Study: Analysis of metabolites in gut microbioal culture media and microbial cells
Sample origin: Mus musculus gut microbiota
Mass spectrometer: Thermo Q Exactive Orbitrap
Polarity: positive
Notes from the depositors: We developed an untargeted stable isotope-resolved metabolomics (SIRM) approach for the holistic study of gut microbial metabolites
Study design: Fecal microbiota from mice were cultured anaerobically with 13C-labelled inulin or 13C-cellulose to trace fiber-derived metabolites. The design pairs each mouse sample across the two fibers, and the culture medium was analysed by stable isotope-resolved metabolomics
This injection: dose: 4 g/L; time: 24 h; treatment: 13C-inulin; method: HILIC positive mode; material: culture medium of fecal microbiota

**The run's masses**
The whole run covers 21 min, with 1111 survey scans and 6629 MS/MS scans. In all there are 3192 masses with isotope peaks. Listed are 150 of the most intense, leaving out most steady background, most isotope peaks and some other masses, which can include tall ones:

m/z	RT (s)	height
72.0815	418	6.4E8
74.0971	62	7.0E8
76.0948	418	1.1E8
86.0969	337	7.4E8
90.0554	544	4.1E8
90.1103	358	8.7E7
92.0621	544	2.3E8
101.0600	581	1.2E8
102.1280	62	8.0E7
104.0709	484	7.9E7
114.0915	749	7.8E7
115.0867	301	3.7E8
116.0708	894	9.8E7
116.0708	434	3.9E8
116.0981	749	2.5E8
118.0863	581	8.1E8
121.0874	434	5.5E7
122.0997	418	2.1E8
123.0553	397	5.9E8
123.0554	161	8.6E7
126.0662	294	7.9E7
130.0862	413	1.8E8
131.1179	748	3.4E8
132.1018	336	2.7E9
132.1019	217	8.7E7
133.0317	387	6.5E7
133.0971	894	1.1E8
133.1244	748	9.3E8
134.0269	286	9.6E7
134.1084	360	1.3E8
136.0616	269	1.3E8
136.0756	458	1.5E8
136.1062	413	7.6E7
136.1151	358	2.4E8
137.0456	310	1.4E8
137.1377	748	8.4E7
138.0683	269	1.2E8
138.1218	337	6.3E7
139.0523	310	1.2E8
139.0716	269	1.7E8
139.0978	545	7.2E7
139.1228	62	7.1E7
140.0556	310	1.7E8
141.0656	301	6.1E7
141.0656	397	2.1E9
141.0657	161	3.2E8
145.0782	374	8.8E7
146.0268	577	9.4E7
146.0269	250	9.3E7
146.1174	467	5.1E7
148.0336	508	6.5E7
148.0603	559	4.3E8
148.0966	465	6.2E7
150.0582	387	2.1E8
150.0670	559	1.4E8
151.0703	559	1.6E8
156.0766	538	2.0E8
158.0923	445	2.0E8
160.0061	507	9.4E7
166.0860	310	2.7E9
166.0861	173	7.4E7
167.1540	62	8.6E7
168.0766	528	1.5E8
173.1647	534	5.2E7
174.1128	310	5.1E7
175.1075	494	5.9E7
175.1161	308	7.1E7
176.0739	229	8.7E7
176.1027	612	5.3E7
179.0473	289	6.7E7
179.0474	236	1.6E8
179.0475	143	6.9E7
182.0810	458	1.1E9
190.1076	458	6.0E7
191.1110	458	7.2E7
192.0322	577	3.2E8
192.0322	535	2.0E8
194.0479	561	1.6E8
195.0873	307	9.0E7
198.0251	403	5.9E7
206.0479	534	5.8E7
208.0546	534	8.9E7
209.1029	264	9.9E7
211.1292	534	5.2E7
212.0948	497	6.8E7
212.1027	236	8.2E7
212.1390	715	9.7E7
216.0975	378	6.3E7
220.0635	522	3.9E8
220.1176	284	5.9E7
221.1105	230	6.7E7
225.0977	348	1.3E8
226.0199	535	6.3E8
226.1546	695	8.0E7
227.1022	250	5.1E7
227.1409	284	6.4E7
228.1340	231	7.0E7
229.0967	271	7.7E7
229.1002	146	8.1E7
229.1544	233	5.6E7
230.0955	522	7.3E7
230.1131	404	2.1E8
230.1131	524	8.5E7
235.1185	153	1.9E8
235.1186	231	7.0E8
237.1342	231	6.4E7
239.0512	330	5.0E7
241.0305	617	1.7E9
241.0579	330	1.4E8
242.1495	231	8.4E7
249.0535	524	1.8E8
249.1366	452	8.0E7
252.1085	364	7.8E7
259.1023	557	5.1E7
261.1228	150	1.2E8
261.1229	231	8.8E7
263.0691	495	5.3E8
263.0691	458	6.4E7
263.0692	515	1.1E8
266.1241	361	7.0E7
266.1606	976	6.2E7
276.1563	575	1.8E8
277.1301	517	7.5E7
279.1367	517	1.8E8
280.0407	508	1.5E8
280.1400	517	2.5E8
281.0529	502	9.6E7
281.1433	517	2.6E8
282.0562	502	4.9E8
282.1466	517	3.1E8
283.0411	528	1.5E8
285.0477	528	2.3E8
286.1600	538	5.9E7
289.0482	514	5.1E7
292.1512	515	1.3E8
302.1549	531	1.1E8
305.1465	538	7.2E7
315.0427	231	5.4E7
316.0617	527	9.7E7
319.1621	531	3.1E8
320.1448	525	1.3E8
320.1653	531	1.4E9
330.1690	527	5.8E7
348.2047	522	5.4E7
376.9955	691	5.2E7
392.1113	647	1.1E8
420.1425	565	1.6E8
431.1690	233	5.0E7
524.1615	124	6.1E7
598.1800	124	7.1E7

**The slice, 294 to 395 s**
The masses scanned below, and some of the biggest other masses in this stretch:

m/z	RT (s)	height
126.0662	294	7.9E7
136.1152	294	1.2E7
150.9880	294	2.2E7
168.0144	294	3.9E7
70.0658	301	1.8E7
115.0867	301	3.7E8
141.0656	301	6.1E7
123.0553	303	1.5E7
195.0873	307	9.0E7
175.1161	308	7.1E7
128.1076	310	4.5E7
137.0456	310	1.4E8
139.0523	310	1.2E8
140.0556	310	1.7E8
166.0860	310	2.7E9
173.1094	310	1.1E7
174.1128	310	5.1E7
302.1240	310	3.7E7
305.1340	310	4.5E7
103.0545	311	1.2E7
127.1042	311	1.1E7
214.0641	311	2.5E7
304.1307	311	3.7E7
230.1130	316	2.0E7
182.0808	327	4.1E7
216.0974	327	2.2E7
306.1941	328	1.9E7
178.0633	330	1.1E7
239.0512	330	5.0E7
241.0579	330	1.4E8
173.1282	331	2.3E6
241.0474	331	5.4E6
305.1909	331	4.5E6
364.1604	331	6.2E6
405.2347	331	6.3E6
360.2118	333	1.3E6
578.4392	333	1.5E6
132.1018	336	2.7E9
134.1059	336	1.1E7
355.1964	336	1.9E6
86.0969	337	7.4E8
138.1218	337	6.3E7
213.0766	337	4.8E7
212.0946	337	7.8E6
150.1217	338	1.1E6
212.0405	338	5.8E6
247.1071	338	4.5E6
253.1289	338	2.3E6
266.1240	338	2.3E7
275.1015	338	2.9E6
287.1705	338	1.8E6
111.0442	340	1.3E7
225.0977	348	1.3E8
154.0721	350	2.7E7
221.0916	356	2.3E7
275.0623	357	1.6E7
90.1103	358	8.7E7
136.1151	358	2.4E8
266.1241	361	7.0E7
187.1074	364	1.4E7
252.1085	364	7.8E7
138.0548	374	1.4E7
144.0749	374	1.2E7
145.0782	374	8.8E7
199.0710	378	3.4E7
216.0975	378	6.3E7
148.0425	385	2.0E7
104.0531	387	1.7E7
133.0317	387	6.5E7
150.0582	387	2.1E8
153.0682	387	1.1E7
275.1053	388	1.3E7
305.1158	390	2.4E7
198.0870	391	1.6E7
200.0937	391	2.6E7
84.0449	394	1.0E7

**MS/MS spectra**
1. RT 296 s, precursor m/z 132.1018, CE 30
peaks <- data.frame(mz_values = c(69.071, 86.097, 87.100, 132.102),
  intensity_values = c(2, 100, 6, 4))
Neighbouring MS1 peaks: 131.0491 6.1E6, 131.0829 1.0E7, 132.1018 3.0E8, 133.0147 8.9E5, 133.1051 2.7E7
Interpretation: Ion formula C6H14NO2+; adduct and structure open. Class: Carboxylic acids and derivatives. Possibly formed in the source.
Peak assignments:
  86.097 C5H12N+ (CH2O2 lost)
  132.102 C6H14NO2+ (precursor)

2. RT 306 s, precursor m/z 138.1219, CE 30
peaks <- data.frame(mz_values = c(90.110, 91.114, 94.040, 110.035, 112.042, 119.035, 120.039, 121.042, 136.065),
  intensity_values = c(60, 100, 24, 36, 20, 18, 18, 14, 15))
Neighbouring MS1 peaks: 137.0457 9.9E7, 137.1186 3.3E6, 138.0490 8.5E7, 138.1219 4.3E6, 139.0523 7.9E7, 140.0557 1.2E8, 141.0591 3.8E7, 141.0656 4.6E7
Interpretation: No confident match or formula. The spectrum may be mixed.

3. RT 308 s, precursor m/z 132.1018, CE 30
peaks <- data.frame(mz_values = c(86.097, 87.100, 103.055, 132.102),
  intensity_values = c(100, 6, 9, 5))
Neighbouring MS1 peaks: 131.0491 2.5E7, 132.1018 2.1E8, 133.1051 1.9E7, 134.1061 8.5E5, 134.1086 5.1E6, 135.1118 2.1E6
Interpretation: Ion C6H14NO2+, likely [M+H]+ of C6H13NO2; structure open. Class: Carboxylic acids and derivatives.
Peak assignments:
  86.097 C5H12N+ (CH2O2 lost)
  132.102 C6H14NO2+ (precursor)
Candidates for C6H13NO2 [M+H]+, with the chance of each:
  2-(propylamino)propanoic acid, CCCNC(C)C(=O)O, p=10%
  Leucine, CC(C)CC(N)C(=O)O, p=9%
  something else, p=81%

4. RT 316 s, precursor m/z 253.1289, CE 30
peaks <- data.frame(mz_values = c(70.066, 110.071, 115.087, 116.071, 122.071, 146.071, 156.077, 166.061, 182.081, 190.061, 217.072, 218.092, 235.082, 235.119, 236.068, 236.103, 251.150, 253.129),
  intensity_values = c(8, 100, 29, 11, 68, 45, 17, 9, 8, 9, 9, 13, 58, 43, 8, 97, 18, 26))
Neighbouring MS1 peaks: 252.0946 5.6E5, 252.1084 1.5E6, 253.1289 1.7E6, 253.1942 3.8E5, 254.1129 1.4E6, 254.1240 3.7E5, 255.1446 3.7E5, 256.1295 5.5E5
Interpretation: Ion C11H17N4O3+, likely [M+H]+ of C11H16N4O3; structure open. Class: Carboxylic acids and derivatives.
Peak assignments:
  70.066 C4H8N+
  110.071 C5H8N3+
  115.087 C5H11N2O+
  116.071 C5H10NO2+
  122.071 C6H8N3+
  146.071 C8H8N3+
  156.077 C6H10N3O2+ (C5H7NO lost)
  166.061 C7H8N3O2+ (C4H9NO lost)
  182.081 C9H12NO3+ (C2H5N3 lost)
  190.061 C9H8N3O2+
  218.092 C11H12N3O2+ (H2O + NH3 lost)
  235.119 C11H15N4O2+ (H2O lost)
  236.103 C11H14N3O3+ (NH3 lost)
  253.129 C11H17N4O3+ (precursor)

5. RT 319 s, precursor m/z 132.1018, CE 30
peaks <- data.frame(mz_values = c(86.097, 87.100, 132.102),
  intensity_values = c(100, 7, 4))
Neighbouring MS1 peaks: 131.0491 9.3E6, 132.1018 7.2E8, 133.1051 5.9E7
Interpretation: Ion C6H14NO2+, likely [M+H]+ of C6H13NO2; structure open. Class: Carboxylic acids and derivatives.
Peak assignments:
  86.097 C5H12N+ (CH2O2 lost)
  132.102 C6H14NO2+ (precursor)
Candidates for C6H13NO2 [M+H]+, with the chance of each:
  Leucine, CC(C)CC(N)C(=O)O, p=30%
  Isoleucine, CCC(C)C(N)C(=O)O, p=9%
  something else, p=61%

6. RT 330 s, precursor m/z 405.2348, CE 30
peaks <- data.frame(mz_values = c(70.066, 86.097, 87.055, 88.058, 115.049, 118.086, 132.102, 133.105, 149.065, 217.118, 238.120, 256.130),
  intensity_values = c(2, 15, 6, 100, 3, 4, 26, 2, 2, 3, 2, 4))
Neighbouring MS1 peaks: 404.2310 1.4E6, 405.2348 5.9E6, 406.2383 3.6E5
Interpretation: Fragments with one fitting formula: 132.102 C6H14NO2+, 87.055 C3H7N2O+, 86.097 C5H12N+. Possible markers: 86.097 (leucine or isoleucine immonium).

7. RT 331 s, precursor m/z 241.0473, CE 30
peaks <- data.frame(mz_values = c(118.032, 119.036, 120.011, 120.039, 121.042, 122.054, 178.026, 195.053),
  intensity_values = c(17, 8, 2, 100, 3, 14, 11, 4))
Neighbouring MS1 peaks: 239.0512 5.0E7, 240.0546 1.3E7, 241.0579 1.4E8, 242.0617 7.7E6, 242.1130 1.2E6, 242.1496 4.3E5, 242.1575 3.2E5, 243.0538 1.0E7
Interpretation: Ion formula probably C7H15N2O3S2+. The selected precursor is its M+2 isotope peak. The spectrum may be mixed.

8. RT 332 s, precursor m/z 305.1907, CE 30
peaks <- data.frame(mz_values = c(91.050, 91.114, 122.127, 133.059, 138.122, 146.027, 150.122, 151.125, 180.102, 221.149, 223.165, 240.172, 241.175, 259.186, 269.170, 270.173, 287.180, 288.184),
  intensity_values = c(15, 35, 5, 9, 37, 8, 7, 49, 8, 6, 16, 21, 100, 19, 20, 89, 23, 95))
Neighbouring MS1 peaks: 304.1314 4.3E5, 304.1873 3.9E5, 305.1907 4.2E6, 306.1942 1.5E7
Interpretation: Neutral losses: H2O to 287.180, 2 H2O to 269.170, CH2O2 to 259.186, CH2O2 + H2O to 241.175.

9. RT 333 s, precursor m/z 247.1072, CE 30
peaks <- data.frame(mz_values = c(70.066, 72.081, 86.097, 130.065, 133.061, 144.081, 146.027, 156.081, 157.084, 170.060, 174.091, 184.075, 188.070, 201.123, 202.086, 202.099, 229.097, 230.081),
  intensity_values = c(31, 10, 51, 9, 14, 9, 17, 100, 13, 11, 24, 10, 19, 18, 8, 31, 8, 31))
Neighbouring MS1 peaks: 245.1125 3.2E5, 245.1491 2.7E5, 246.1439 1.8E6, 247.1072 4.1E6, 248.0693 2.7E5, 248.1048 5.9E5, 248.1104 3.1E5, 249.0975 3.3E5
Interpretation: Ion C13H15N2O3+, likely [M+H]+ of C13H14N2O3; structure open.
Peak assignments:
  70.066 C4H8N+
  72.081 C4H10N+
  130.065 C9H8N+
  133.061 C4H9N2O3+
  144.081 C10H10N+
  156.081 C11H10N+ (C2H5NO3 lost)
  170.060 C11H8NO+ (C2H7NO2 lost)
  174.091 C11H12NO+ (C2H3NO2 lost)
  184.075 C12H10NO+ (CH5NO2 lost)
  188.070 C11H10NO2+ (C2H5NO lost)
  202.086 C12H12NO2+ (CH3NO lost)
  229.097 C13H13N2O2+ (H2O lost)
  230.081 C13H12NO3+ (NH3 lost)
Candidates for C13H14N2O3 [M+H]+, with the chance of each:
  O=C(O)C1Cc2c([nH]c3ccccc23)C(CO)N1, p=43%
  2-amino-5-(1H-indol-3-yl)-4-oxopentanoic acid, NC(CC(=O)Cc1c[nH]c2ccccc12)C(=O)O, p=4%
  something else, p=53%

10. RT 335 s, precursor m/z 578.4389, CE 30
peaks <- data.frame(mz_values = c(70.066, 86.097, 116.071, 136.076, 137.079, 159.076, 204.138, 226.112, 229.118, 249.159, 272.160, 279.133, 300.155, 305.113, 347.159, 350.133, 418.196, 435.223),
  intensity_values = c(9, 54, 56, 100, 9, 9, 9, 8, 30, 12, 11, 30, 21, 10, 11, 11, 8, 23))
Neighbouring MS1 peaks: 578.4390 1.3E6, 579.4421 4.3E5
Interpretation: Fragments with one fitting formula: 159.076 C6H11N2O3+, 136.076 C8H10NO+, 116.071 C5H10NO2+, 86.097 C5H12N+, 70.066 C4H8N+. Possible markers: 136.076 (tyrosine immonium), 86.097 (leucine or isoleucine immonium).

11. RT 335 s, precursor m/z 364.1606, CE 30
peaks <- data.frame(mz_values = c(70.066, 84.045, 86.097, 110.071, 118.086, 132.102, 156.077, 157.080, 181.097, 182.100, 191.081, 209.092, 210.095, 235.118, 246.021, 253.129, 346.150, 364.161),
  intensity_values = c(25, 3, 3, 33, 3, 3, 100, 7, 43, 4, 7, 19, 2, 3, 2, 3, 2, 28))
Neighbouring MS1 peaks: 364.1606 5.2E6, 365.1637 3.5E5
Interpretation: Ion C16H22N5O5+, likely [M+H]+ of C16H21N5O5; structure open. Class: Polypeptides.
Peak assignments:
  70.066 C4H8N+
  110.071 C5H8N3+
  156.077 C6H10N3O2+
  181.097 C9H13N2O2+
  191.081 C10H11N2O2+
  209.092 C10H13N2O3+
  364.161 C16H22N5O5+ (precursor)
Candidates, with the chance of each:
  O=C1CCC(C(=O)N2CCCC2C(=O)NC(Cc2cnc[nH]2)C(=O)O)N1 as [M+H]+ (in silico), p=17%
  NC(CCC(=O)O)C(=O)N1CCCC1C(=O)NC(Cc1cnc[nH]1)C(=O)O as [M+H-H2O]+, p=8%
  O=C1CCC(C(=O)NC(CC2C=NC=N2)C(=O)N2CCCC2C(=O)O)N1 as [M+H]+, p=3%
  something else, p=72%

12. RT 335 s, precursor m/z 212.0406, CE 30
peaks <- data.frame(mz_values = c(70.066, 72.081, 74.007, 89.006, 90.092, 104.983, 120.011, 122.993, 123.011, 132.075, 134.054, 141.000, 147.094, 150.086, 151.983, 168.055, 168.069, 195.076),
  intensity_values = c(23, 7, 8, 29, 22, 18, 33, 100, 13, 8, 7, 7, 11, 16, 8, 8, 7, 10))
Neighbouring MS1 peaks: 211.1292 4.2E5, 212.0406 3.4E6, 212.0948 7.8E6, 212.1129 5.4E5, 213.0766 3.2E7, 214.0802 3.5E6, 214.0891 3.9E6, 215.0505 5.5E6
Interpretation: Ion C6H14NO3S2+, likely [M+H]+ of C6H13NO3S2; structure open. Class: Carboxylic acids and derivatives.
Peak assignments:
  70.066 C4H8N+
  72.081 C4H10N+
  74.007 C2H4NS+
  89.006 C3H5OS+
  90.092 C4H12NO+
  104.983 C3H5S2+
  120.011 C3H6NO2S+ (C3H8OS lost)
  122.993 C3H7OS2+ (C3H7NO2 lost)
  123.011 C3H7O3S+ (C3H7NS lost)
  151.983 C3H6NO2S2+ (C3H8O lost)
  168.069 C5H14NO3S+ (CS lost)

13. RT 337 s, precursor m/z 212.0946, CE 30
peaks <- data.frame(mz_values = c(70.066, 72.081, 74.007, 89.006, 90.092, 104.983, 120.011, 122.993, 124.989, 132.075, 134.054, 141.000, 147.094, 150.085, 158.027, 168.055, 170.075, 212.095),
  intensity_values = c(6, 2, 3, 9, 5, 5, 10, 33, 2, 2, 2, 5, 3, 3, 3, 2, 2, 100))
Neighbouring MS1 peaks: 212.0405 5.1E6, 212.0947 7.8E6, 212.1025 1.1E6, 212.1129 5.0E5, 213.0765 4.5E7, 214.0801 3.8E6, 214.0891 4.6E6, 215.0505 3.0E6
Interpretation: Ion formula probably C7H18NO4S+. The call may need more than this one scan.

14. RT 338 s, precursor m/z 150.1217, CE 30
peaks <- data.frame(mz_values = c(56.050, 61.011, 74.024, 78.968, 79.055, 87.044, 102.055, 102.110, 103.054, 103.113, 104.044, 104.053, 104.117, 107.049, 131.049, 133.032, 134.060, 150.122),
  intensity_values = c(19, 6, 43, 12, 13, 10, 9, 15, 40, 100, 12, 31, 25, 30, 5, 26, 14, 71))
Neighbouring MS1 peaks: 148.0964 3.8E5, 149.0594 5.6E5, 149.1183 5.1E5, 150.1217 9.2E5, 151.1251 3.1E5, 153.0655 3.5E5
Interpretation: No annotation.

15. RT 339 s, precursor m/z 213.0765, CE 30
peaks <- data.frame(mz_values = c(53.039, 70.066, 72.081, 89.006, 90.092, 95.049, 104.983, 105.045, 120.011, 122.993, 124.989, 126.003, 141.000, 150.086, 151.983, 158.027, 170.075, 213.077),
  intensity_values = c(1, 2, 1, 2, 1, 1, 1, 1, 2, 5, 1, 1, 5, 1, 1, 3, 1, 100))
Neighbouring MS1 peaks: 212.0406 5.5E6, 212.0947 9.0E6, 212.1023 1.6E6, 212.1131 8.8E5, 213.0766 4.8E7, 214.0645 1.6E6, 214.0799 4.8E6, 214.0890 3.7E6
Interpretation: Fragments with one fitting formula: 105.045 C6H5N2+, 95.049 C6H7O+, 70.066 C4H8N+. Possible markers: 70.066 (proline immonium).

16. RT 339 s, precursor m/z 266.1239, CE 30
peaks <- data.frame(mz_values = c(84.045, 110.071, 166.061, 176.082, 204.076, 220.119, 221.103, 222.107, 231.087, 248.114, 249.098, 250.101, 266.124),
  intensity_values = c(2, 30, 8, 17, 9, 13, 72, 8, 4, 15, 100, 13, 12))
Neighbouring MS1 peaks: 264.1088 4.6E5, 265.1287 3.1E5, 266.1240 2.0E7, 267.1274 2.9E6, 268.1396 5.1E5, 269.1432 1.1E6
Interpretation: Ion C11H16N5O3+, likely [M+H]+ of C11H15N5O3; structure open. Class: Carboxylic acids and derivatives.
Peak assignments:
  110.071 C5H8N3+
  166.061 C7H8N3O2+
  176.082 C9H10N3O+ (C2H6N2O2 lost)
  204.076 C10H10N3O2+ (CH6N2O lost)
  220.119 C10H14N5O+ (CH2O2 lost)
  221.103 C10H13N4O2+ (CH3NO lost)
  231.087 C11H11N4O2+ (H2O + NH3 lost)
  248.114 C11H14N5O2+ (H2O lost)
  249.098 C11H13N4O3+ (NH3 lost)
  266.124 C11H16N5O3+ (precursor)
Candidates, with the chance of each:
  NC(=O)CCC1NC(=O)C(Cc2cnc[nH]2)NC1=O as [M+H]+ (in silico), p=19%
  glutaminylhistidine, NC(=O)CCC(N)C(=O)NC(Cc1cnc[nH]1)C(=O)O as [M+H-H2O]+, p=4%
  something else, p=77%

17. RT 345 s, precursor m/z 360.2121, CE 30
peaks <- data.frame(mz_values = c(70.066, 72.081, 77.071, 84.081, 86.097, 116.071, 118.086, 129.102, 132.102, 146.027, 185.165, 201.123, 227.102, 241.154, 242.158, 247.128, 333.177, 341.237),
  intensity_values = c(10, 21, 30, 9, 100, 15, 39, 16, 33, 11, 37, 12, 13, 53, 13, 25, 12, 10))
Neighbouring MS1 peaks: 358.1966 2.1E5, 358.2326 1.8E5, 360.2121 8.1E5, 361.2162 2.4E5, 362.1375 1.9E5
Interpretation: Ion formula probably C16H30N3O6+.
Peak assignments:
  70.066 C4H8N+
  72.081 C4H10N+
  77.071 C2H9N2O+
  84.081 C5H10N+
  86.097 C5H12N+
  116.071 C5H10NO2+
  118.086 C5H12NO2+
  129.102 C6H13N2O+
  132.102 C6H14NO2+
  185.165 C10H21N2O+
  201.123 C9H17N2O3+
  227.102 C10H15N2O4+
  241.154 C12H21N2O3+
  247.128 C10H19N2O5+
Candidates for C16H29N3O6 [M+H]+, with the chance of each:
  Leu-Asp-Leu, CC(C)CC(N)C(=O)NC(CC(=O)O)C(=O)NC(CC(C)C)C(=O)O, p=13%
  Ile-Asp-Ile, CCC(C)C(N)C(=O)NC(CC(=O)O)C(=O)NC(C(=O)O)C(C)CC, p=11%
  Leu-Val-Glu, CC(C)CC(N)C(=O)NC(C(=O)NC(CCC(=O)O)C(=O)O)C(C)C, p=8%
  Leu-Asp-Ile, CCC(C)C(NC(=O)C(CC(=O)O)NC(=O)C(N)CC(C)C)C(=O)O, p=8%
  something else, p=60%

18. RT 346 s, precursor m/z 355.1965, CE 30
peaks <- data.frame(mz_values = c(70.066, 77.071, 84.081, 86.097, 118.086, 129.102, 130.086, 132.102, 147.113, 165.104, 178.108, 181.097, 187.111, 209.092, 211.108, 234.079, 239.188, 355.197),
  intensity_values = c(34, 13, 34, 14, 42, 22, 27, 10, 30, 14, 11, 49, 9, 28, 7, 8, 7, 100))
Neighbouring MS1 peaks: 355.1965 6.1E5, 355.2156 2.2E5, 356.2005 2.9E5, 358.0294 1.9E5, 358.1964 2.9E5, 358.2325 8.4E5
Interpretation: Fragments with one fitting formula: 147.113 C6H15N2O2+, 132.102 C6H14NO2+, 130.086 C6H12NO2+, 129.102 C6H13N2O+, 118.086 C5H12NO2+, 86.097 C5H12N+, 84.081 C5H10N+, 77.071 C2H9N2O+, 70.066 C4H8N+. Possible markers: 86.097 (leucine or isoleucine immonium), 84.081 (lysine or pipecolate immonium), 70.066 (proline immonium). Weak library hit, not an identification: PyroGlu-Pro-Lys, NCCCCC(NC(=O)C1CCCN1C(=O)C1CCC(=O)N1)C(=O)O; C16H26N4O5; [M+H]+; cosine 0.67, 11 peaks.

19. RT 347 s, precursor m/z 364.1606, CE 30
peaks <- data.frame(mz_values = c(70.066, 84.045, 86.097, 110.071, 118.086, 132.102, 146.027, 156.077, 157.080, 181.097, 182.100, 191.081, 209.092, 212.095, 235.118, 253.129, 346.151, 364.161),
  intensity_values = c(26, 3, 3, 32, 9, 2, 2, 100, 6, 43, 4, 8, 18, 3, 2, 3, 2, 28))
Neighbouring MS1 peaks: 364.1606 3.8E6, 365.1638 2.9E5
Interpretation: Ion C16H22N5O5+, likely [M+H]+ of C16H21N5O5; structure open. Class: Polypeptides.
Peak assignments:
  70.066 C4H8N+
  110.071 C5H8N3+
  118.086 C5H12NO2+
  156.077 C6H10N3O2+
  181.097 C9H13N2O2+
  191.081 C10H11N2O2+
  209.092 C10H13N2O3+
  364.161 C16H22N5O5+ (precursor)
Candidates, with the chance of each:
  O=C1CCC(C(=O)N2CCCC2C(=O)NC(Cc2cnc[nH]2)C(=O)O)N1 as [M+H]+ (in silico), p=17%
  NC(CCC(=O)O)C(=O)N1CCCC1C(=O)NC(Cc1cnc[nH]1)C(=O)O as [M+H-H2O]+, p=8%
  O=C1CCC(C(=O)NC(CC2C=NC=N2)C(=O)N2CCCC2C(=O)O)N1 as [M+H]+, p=3%
  something else, p=72%

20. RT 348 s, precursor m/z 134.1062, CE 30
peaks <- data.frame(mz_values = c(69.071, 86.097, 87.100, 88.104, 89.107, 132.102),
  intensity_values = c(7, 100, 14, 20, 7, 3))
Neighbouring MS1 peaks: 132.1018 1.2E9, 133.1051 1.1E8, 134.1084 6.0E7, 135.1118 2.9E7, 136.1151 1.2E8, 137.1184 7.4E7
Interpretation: Fragments with one fitting formula: 86.097 C5H12N+, 69.071 C5H9+. Possible markers: 86.097 (leucine or isoleucine immonium).

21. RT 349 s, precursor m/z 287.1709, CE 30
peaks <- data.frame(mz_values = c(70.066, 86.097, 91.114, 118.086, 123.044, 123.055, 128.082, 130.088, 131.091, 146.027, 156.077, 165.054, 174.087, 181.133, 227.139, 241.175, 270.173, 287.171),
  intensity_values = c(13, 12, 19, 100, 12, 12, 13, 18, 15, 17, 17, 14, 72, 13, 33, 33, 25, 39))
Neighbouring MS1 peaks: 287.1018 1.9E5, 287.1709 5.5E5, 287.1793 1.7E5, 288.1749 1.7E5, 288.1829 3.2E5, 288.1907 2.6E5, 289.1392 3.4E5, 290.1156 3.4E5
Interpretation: Tentative formulas, best first: C12H23N4O4+ 0.84. The first would be C12H22N4O4 as [M+H]+. Under C12H23N4O4+: fragment formulas: 227.139 C11H19N2O3+, 181.133 C10H17N2O+, 174.087 C6H12N3O3+, 165.054 C9H9O3+, 156.077 C6H10N3O2+, 128.082 C5H10N3O+, 123.055 C6H7N2O+, 123.044 C7H7O2+, 118.086 C5H12NO2+, 86.097 C5H12N+, 70.066 C4H8N+.

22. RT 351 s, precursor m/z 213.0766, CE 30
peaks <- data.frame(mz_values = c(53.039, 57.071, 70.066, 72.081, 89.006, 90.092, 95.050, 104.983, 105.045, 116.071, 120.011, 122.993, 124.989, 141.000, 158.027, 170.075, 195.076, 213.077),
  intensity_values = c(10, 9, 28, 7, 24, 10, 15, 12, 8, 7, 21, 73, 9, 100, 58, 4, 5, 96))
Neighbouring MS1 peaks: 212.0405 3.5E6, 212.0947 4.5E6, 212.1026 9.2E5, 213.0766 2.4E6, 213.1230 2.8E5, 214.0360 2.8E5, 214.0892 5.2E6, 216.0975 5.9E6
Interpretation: Fragments with one fitting formula: 105.045 C6H5N2+, 95.050 C6H7O+, 70.066 C4H8N+. Possible markers: 70.066 (proline immonium).

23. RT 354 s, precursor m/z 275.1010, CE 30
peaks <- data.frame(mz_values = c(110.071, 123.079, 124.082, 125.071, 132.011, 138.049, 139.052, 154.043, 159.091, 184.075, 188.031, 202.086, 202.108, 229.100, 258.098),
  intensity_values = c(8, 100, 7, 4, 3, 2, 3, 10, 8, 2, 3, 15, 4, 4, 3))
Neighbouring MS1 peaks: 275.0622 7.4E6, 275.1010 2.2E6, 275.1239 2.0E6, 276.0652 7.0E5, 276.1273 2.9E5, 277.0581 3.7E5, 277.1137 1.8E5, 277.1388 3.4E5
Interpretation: Fragments with one fitting formula: 159.091 C10H11N2+, 110.071 C5H8N3+. The spectrum may be mixed.

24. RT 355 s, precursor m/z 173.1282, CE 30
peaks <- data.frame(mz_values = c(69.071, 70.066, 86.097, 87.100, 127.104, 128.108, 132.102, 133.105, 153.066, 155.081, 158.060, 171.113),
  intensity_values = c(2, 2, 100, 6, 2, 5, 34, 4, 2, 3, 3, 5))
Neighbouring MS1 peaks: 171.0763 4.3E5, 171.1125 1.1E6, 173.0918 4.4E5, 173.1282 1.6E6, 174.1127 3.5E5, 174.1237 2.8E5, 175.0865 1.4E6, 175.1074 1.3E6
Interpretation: Ion formula C8H17N2O2+; adduct and structure open. Class: Carboxylic acids and derivatives.
Peak assignments:
  86.097 C5H12N+ (C3H5NO2 lost)
  128.108 C7H14NO+ (CH3NO lost)
  132.102 C6H14NO2+ (C2H3N lost)

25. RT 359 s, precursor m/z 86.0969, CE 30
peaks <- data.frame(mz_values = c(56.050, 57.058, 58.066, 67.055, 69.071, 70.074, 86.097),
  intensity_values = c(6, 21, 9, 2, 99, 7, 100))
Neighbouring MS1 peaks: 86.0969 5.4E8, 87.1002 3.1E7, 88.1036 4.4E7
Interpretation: This mass peaks at the same time as that of scan 3, which has this ion among its fragments, so it may be a piece formed before the scan. Without that clue: Neutral losses: NH3 to 69.071. Fragments with one fitting formula: 69.071 C5H9+.

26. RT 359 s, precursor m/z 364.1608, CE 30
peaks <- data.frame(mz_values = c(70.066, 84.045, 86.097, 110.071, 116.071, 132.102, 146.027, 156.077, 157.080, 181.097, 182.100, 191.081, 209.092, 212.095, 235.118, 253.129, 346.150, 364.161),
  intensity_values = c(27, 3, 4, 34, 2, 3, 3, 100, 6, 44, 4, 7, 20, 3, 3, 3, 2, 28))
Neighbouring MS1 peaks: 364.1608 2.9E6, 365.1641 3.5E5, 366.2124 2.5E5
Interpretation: Ion C16H22N5O5+, likely [M+H]+ of C16H21N5O5; structure open. Class: Polypeptides.
Peak assignments:
  70.066 C4H8N+
  86.097 C5H12N+
  110.071 C5H8N3+
  156.077 C6H10N3O2+
  181.097 C9H13N2O2+
  191.081 C10H11N2O2+
  209.092 C10H13N2O3+
  364.161 C16H22N5O5+ (precursor)
Candidates, with the chance of each:
  O=C1CCC(C(=O)N2CCCC2C(=O)NC(Cc2cnc[nH]2)C(=O)O)N1 as [M+H]+ (in silico), p=17%
  NC(CCC(=O)O)C(=O)N1CCCC1C(=O)NC(Cc1cnc[nH]1)C(=O)O as [M+H-H2O]+, p=8%
  O=C1CCC(C(=O)NC(CC2C=NC=N2)C(=O)N2CCCC2C(=O)O)N1 as [M+H]+, p=3%
  something else, p=72%

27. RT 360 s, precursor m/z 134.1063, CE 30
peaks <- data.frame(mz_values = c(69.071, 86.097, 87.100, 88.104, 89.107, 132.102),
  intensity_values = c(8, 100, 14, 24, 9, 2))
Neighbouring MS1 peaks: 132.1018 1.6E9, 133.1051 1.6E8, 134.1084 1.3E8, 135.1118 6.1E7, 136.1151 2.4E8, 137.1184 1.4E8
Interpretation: Fragments with one fitting formula: 86.097 C5H12N+, 69.071 C5H9+. Possible markers: 86.097 (leucine or isoleucine immonium).

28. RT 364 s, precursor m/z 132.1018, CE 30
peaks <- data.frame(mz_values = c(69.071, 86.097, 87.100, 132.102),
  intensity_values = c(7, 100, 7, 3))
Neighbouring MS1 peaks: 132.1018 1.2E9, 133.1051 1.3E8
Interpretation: [M+H]+ of C6H13NO2; probably Isoleucine, CCC(C)C(N)C(=O)O or a near isomer. Class: Carboxylic acids and derivatives.
Peak assignments:
  69.071 C5H9+ (CH5NO2 lost)
  86.097 C5H12N+ (CH2O2 lost)
  132.102 C6H14NO2+ (precursor)

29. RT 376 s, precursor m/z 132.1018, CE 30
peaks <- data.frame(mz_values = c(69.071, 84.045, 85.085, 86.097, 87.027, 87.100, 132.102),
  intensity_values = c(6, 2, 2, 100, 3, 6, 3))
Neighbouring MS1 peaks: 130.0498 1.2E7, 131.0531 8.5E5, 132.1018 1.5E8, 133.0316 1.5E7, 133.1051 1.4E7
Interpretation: Ion C6H14NO2+, likely [M+H]+ of C6H13NO2; structure open. Class: Carboxylic acids and derivatives.
Peak assignments:
  69.071 C5H9+ (CH5NO2 lost)
  86.097 C5H12N+ (CH2O2 lost)
  132.102 C6H14NO2+ (precursor)
Candidates for C6H13NO2 [M+H]+, with the chance of each:
  Leucine, CC(C)CC(N)C(=O)O, p=31%
  Isoleucine, CCC(C)C(N)C(=O)O, p=5%
  something else, p=64%

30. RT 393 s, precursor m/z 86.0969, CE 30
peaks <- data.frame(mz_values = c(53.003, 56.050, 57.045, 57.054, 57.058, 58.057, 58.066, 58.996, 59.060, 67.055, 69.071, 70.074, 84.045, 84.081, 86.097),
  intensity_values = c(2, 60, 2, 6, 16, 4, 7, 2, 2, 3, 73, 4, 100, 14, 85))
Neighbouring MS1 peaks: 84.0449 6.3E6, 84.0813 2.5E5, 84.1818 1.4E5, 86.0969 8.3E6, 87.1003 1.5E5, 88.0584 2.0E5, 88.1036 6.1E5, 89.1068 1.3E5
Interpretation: This mass peaks at the same time as that of scan 28, which has this ion among its fragments, so it may be a piece broken off in the ion source. Going by this scan only: Neutral losses: NH3 to 69.071. Fragments with one fitting formula: 84.081 C5H10N+, 69.071 C5H9+.

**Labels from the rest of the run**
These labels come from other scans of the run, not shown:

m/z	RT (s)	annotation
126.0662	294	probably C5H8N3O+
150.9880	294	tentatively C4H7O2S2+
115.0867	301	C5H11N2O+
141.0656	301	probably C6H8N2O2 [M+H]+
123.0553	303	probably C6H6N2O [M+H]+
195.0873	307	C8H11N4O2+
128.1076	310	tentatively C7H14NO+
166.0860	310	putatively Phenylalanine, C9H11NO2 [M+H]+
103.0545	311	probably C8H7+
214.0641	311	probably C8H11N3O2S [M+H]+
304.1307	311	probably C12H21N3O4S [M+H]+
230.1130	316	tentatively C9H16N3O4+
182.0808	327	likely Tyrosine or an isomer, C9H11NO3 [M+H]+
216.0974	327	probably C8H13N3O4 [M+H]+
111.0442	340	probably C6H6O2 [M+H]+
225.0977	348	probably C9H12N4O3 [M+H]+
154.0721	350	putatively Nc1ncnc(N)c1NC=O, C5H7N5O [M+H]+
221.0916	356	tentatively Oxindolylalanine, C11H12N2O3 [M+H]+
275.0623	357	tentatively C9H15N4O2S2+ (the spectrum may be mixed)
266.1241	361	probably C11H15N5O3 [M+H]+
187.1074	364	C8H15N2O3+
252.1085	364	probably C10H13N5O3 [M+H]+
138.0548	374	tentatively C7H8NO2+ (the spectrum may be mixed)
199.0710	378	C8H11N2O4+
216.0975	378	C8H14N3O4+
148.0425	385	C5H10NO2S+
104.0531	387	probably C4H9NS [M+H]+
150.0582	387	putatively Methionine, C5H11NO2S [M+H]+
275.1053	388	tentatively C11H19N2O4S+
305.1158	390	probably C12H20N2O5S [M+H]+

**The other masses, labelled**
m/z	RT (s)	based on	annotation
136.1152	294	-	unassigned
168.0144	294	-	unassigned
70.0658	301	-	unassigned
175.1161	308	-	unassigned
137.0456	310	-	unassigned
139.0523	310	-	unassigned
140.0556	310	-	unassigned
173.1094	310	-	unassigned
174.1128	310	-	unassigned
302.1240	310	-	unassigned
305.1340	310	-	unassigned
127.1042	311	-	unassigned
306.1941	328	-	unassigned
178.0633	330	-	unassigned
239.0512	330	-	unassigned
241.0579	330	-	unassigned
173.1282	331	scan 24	C8H17N2O2+
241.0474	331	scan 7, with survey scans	probably an isotope peak of 239.0512
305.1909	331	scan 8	unassigned
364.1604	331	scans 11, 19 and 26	probably C16H21N5O5 [M+H]+
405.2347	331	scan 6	unassigned
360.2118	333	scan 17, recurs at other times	tentatively C16H30N3O6+ (perhaps background, or a peak's tail)
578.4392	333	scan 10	unassigned
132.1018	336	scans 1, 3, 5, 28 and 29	likely Isoleucine or an isomer, C6H13NO2 [M+H]+
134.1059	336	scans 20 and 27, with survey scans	probably an isotope peak of 132.1018
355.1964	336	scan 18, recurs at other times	unassigned (perhaps background, or a peak's tail)
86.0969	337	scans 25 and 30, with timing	probably an in-source fragment of the molecule that gives 132.1018 (likely Isoleucine or an isomer)
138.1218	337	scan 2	unassigned
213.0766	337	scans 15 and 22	unassigned
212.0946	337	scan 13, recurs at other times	tentatively C7H18NO4S+ (perhaps background, or a peak's tail)
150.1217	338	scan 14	unassigned
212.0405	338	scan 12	probably C6H13NO3S2 [M+H]+
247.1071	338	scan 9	probably C13H14N2O3 [M+H]+
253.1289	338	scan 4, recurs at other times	probably C11H16N4O3 [M+H]+ (perhaps background, or a peak's tail)
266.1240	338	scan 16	probably C11H15N5O3 [M+H]+
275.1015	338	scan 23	unassigned
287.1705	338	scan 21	unassigned
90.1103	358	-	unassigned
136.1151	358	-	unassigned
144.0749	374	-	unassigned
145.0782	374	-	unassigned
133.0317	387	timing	probably [M+H-NH3]+ of the molecule that gives 150.0582 (putatively Methionine)
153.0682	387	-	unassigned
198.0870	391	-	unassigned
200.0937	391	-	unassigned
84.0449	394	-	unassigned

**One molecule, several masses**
- At 336 s, 2 masses probably come from one molecule, likely Isoleucine or an isomer (C6H13NO2): 132.1018 [M+H]+ and 86.0969 fragment.
- At 387 s, 2 masses probably come from one molecule, putatively Methionine (C5H11NO2S): 150.0582 [M+H]+ and 133.0317 [M+H-NH3]+.